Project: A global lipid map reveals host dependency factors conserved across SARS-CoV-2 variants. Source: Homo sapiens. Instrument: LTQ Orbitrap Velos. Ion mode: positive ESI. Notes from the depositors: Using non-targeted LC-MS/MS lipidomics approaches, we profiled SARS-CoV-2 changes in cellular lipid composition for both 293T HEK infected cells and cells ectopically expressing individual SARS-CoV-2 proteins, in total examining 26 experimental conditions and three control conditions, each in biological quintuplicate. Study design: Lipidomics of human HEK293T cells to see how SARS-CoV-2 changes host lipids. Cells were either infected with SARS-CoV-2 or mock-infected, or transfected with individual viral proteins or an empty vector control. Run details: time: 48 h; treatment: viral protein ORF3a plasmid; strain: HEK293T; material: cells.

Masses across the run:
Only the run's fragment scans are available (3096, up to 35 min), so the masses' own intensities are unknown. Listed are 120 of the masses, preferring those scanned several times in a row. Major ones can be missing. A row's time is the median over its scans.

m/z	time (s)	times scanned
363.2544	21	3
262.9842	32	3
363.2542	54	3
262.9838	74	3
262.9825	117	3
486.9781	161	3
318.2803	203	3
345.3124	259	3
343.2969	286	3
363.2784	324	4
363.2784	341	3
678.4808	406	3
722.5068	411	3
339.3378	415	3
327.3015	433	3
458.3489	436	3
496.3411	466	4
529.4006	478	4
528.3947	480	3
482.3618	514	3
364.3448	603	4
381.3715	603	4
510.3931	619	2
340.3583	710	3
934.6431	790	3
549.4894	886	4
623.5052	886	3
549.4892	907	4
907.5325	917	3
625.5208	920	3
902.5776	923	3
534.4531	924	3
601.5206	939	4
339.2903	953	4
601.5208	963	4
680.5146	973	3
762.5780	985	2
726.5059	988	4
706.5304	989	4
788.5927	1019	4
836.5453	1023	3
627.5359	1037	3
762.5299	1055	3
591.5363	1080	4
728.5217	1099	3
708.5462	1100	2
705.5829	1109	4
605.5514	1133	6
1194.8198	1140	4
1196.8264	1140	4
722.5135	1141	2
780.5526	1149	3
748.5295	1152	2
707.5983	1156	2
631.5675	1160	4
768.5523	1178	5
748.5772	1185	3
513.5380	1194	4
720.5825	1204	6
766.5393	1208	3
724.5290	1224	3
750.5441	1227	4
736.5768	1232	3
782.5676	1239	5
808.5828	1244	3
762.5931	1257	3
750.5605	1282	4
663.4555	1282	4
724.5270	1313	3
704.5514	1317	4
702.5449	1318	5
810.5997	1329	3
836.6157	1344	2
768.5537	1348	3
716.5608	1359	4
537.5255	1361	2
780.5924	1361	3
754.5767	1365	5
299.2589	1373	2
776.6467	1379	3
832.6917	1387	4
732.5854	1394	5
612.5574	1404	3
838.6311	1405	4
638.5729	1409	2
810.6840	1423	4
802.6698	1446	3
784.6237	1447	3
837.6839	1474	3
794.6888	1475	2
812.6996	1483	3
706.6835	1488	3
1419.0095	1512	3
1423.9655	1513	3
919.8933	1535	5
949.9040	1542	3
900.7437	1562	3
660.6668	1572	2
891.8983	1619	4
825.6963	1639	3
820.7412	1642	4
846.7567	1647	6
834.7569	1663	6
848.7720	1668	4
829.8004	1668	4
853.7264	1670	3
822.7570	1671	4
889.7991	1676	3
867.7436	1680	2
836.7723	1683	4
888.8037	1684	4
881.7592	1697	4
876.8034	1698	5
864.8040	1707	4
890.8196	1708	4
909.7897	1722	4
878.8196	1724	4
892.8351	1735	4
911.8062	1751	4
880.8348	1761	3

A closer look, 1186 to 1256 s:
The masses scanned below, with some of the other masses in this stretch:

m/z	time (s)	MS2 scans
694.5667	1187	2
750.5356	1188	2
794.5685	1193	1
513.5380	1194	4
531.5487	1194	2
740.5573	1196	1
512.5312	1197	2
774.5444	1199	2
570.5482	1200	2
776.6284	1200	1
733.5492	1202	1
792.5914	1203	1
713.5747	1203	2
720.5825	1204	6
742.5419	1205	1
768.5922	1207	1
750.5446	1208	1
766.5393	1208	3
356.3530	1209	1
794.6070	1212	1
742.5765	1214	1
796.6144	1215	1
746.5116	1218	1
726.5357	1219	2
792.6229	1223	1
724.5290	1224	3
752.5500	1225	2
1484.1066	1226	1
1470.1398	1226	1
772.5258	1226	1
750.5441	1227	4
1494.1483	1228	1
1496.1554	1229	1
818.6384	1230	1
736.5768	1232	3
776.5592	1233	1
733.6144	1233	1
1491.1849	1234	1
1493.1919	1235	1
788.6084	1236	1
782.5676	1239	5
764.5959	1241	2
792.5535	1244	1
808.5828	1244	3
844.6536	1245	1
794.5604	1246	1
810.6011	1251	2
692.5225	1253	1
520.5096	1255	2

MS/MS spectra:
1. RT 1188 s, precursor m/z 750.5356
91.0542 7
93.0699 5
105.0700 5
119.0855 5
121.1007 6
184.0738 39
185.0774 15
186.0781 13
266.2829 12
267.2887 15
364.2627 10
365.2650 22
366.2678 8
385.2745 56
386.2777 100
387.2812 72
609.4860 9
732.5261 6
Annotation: Small ions: 119.0855 C9H11+, 93.0699 C7H9+, 91.0542 C7H7+.

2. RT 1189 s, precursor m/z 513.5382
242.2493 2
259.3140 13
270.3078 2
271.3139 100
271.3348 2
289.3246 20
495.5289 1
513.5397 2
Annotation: Reads as inorganic or metal-containing ion. A better scan would help confirm this. Confidence 0.78.

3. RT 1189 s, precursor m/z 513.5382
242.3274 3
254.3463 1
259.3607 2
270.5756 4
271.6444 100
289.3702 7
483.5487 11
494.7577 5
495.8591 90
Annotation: Reads as inorganic or metal-containing ion. A better scan would help confirm this. Confidence 0.78.

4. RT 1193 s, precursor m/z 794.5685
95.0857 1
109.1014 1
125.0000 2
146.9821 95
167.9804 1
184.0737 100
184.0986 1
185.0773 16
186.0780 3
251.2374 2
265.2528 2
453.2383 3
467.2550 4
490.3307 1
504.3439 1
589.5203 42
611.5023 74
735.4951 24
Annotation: Best ion formula, uncertain: C43H82NNaO8P+. Confidence 0.67. Class: Glycerophospholipids.
Peaks: 146.9821 C2H5NaO4P+ | 589.5203 C38H69O4+ | 735.4951 C40H73NaO8P+ (loss of C3H9N)

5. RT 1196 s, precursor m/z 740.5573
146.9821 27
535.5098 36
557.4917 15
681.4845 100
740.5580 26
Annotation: Tentatively the lipid PC O-32:1 (C40H80NO7P, [M+Na]+). Confidence 0.55.
Peaks: 146.9821 C2H5NaO4P+ | 535.5098 C35H67O3+ | 557.4917 C35H66NaO3+ (loss of C5H14NO4P) | 681.4845 C37H71NaO7P+ (loss of C3H9N) | 740.5580 precursor

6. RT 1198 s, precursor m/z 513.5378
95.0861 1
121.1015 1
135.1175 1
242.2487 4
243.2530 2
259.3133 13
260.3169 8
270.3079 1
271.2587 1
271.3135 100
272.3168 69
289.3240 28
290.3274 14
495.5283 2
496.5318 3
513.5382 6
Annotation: Reads as inorganic or metal-containing ion. A better scan would help confirm this. Confidence 0.78.

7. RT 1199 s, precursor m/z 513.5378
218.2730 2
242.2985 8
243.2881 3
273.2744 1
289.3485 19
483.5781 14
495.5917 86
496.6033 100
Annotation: Reads as inorganic or metal-containing ion. Confidence 0.80.

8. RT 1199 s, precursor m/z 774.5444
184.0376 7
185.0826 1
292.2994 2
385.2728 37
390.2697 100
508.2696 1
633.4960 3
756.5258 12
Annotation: Best ion formula, uncertain: C45H77NO7P+. Confidence 0.85. Class: Glycerophospholipids. A better scan would help confirm this.
Peaks: 184.0376 C4H11NO5P+ | 385.2728 C18H42O6P+

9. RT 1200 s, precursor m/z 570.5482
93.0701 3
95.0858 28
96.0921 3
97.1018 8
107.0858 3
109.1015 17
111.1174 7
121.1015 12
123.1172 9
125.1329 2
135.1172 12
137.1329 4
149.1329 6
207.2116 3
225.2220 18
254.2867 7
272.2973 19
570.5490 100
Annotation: Small ions: 149.1329 C11H17+, 137.1329 C10H17+, 135.1172 C10H15+, 125.1329 C9H17+, 123.1172 C9H15+, 121.1015 C9H13+, 111.1174 C8H15+, 109.1015 C8H13+, 107.0858 C8H11+, 97.1018 C7H13+, 95.0858 C7H11+, 93.0701 C7H9+.

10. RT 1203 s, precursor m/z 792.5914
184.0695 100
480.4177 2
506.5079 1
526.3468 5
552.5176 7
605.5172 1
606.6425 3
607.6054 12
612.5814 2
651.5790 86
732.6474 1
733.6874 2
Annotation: Best ion formula, uncertain: C46H83NO7P+. A better scan would help confirm this.

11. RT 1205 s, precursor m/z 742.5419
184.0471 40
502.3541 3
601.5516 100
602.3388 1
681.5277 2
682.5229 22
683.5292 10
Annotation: Best ion formula, uncertain: C41H77NO8P+. A better scan would help confirm this.

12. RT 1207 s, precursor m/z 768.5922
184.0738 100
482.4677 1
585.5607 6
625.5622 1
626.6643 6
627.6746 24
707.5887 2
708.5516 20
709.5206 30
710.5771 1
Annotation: The ion is C44H83NO7P+. Confidence 0.90. Class: Glycerophospholipids.
Peaks: 184.0738 C5H15NO4P+ | 585.5607 C40H73O2+ (loss of C4H10NO5P) | 709.5206 C41H74O7P+ (loss of C3H9N)

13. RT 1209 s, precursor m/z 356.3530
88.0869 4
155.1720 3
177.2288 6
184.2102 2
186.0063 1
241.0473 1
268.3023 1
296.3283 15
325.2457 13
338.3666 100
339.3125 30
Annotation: The ion is C22H46NO2+. Some main peaks are unassigned, so the spectrum may be mixed.

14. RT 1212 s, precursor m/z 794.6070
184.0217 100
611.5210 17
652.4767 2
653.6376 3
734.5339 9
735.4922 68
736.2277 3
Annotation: Best ion formula, uncertain: C46H85NO7P+. A better scan would help confirm this. Some main peaks are unassigned, so the spectrum may be mixed.

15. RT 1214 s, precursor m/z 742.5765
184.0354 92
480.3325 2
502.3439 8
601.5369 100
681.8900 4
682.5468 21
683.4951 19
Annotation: Best ion formula, uncertain: C42H81NO7P+. A better scan would help confirm this.

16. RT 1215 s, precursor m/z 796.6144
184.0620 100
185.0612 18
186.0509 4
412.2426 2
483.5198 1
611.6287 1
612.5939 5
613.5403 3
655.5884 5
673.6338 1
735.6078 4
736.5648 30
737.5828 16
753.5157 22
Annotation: Best ion formula, uncertain: C46H85NO7P+. What was isolated is the M+2 isotope of that ion.

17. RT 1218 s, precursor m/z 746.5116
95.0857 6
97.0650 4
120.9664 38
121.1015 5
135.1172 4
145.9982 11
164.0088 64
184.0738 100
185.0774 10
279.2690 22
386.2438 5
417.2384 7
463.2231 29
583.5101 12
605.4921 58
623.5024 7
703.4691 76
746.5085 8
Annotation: Best ion formula, uncertain: C41H74NNaO7P+. Confidence 0.72. Class: Glycerophospholipids.
Peaks: 95.0857 C7H11+ | 97.0650 C6H9O+ | 121.1015 C9H13+ | 135.1172 C10H15+ | 145.9982 C2H6NNaO3P+ | 164.0088 C2H8NNaO4P+ | 279.2690 C19H35O+ | 386.2438 C18H38NNaO4P+ | 417.2384 C19H39NaO6P+ | 463.2231 C23H37NaO6P+ | 583.5101 C39H67O3+ (loss of C2H7NNaO4P) | 605.4921 C39H66NaO3+ (loss of C2H8NO4P) | 703.4691 C39H69NaO7P+ (loss of C2H5N) | 746.5085 precursor

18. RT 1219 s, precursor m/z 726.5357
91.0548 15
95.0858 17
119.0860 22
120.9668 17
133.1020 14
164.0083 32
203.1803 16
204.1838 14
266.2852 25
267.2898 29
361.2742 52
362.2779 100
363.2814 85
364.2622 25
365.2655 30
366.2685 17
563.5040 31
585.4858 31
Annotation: Best ion formula, uncertain: C41H75NO7P+. Confidence 0.85. Class: Glycerophospholipids. What was isolated is the M+2 isotope of that ion.

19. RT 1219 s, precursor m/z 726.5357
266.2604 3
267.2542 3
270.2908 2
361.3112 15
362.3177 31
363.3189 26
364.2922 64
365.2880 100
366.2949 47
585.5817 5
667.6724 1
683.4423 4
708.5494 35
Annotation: Best ion formula, uncertain: C41H75NO7P+. What was isolated is the M+2 isotope of that ion.

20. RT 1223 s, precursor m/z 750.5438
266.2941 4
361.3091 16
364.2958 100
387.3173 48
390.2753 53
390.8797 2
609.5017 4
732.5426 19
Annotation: The ion is C43H77NO7P+. A better scan would help confirm this.

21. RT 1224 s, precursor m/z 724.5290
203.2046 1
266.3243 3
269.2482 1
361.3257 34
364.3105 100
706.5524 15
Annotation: Tentatively the lipid PE 36:3 (C41H76NO8P, [M+H-H2O]+). Confidence 0.63.

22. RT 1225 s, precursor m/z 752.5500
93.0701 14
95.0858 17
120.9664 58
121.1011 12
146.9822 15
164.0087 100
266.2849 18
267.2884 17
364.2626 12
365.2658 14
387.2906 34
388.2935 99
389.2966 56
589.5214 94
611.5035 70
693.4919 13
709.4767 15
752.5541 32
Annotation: Small ions: 121.1011 C9H13+, 95.0858 C7H11+, 93.0701 C7H9+.

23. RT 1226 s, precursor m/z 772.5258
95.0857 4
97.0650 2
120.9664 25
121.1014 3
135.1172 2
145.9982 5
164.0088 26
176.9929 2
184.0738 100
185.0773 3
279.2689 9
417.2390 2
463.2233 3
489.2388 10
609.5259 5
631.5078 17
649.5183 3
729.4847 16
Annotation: Best ion formula, uncertain: C43H76NNaO7P+. Confidence 0.76. Class: Glycerophospholipids.
Peaks: 145.9982 C2H6NNaO3P+ | 164.0088 C2H8NNaO4P+ | 279.2689 C19H35O+ | 489.2388 C25H39NaO6P+ | 609.5259 C41H69O3+ (loss of C2H7NNaO4P) | 631.5078 C41H68NaO3+ (loss of C2H8NO4P) | 729.4847 C41H71NaO7P+ (loss of C2H5N)

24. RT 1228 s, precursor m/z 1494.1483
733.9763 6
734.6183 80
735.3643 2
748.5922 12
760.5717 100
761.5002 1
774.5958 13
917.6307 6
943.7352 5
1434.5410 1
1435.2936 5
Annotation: Best ion formula, uncertain: C80H164N2NaO16P2+. This ion alone may not settle the call. Some main peaks are unassigned, so the spectrum may be mixed.

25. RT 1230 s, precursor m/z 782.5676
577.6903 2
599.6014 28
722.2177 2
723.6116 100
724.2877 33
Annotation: The ion is C42H82NNaO8P+. A better scan would help confirm this. Some main peaks are unassigned, so the spectrum may be mixed.

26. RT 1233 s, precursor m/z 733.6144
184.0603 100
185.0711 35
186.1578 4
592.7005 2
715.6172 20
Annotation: Best ion formula, uncertain: C41H84N2O6P+. What was isolated is the M+2 isotope of that ion.

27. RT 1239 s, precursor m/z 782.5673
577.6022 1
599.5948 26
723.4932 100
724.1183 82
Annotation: Best ion formula, uncertain: C42H82NNaO8P+. A better scan would help confirm this.

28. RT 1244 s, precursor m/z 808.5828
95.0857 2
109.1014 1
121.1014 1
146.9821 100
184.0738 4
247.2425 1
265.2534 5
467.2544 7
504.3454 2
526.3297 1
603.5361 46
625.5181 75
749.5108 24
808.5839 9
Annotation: The ion is C44H84NNaO8P+. Confidence 0.95. Class: Glycerophospholipids.
Peaks: 146.9821 C2H5NaO4P+ | 265.2534 C18H33O+ | 467.2544 C23H41NaO6P+ | 603.5361 C39H71O4+ | 749.5108 C41H75NaO8P+ (loss of C3H9N) | 808.5839 precursor

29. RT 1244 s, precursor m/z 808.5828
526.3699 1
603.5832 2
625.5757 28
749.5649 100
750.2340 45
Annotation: The ion is C44H84NNaO8P+. A better scan would help confirm this.

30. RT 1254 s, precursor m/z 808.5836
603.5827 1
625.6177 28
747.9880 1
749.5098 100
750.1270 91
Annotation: Best ion formula, uncertain: C44H84NNaO8P+. Confidence 0.75. Class: Glycerophospholipids. A better scan would help confirm this.
Peaks: 625.6177 C43H79NO+• | 749.5098 C41H75NaO8P+ (loss of C3H9N)

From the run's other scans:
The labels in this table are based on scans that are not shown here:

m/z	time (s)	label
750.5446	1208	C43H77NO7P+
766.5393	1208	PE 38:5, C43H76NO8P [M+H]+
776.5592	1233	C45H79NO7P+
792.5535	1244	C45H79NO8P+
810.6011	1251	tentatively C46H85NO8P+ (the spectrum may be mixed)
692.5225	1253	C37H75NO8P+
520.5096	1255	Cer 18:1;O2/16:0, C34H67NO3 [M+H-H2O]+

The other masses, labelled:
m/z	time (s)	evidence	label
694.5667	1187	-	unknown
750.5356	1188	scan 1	unknown
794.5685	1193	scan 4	tentatively C43H82NNaO8P+
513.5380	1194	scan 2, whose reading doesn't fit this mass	unknown
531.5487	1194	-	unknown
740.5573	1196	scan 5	tentatively PC O-32:1, C40H80NO7P [M+Na]+
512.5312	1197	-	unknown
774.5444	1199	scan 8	tentatively C45H77NO7P+
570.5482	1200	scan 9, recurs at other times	unknown (perhaps background, or a peak's tail)
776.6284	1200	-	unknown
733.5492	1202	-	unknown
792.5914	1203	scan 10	tentatively C46H83NO7P+
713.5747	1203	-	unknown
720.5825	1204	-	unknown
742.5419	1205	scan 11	tentatively C41H77NO8P+
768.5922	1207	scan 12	C44H83NO7P+
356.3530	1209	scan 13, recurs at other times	probably C22H46NO2+ (the spectrum may be mixed) (perhaps background, or a peak's tail)
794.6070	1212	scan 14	tentatively C46H85NO7P+ (the spectrum may be mixed)
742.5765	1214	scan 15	tentatively C42H81NO7P+
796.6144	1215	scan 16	perhaps an isotope peak of C46H85NO7P+
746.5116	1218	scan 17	tentatively C41H74NNaO7P+
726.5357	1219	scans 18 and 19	perhaps an isotope peak of C41H75NO7P+
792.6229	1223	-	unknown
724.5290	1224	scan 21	tentatively PE 36:3, C41H76NO8P [M+H-H2O]+
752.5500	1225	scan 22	unknown
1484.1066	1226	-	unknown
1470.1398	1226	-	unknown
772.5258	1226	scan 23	tentatively C43H76NNaO7P+
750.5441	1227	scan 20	probably C43H77NO7P+
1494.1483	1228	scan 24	tentatively C80H164N2NaO16P2+ (the spectrum may be mixed)
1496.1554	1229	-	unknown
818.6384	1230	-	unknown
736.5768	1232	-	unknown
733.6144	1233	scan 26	perhaps an isotope peak of C41H84N2O6P+
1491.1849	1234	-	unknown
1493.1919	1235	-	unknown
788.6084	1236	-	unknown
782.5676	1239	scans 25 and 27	probably C42H82NNaO8P+ (the spectrum may be mixed)
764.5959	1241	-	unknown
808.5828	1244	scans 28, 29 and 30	C44H84NNaO8P+
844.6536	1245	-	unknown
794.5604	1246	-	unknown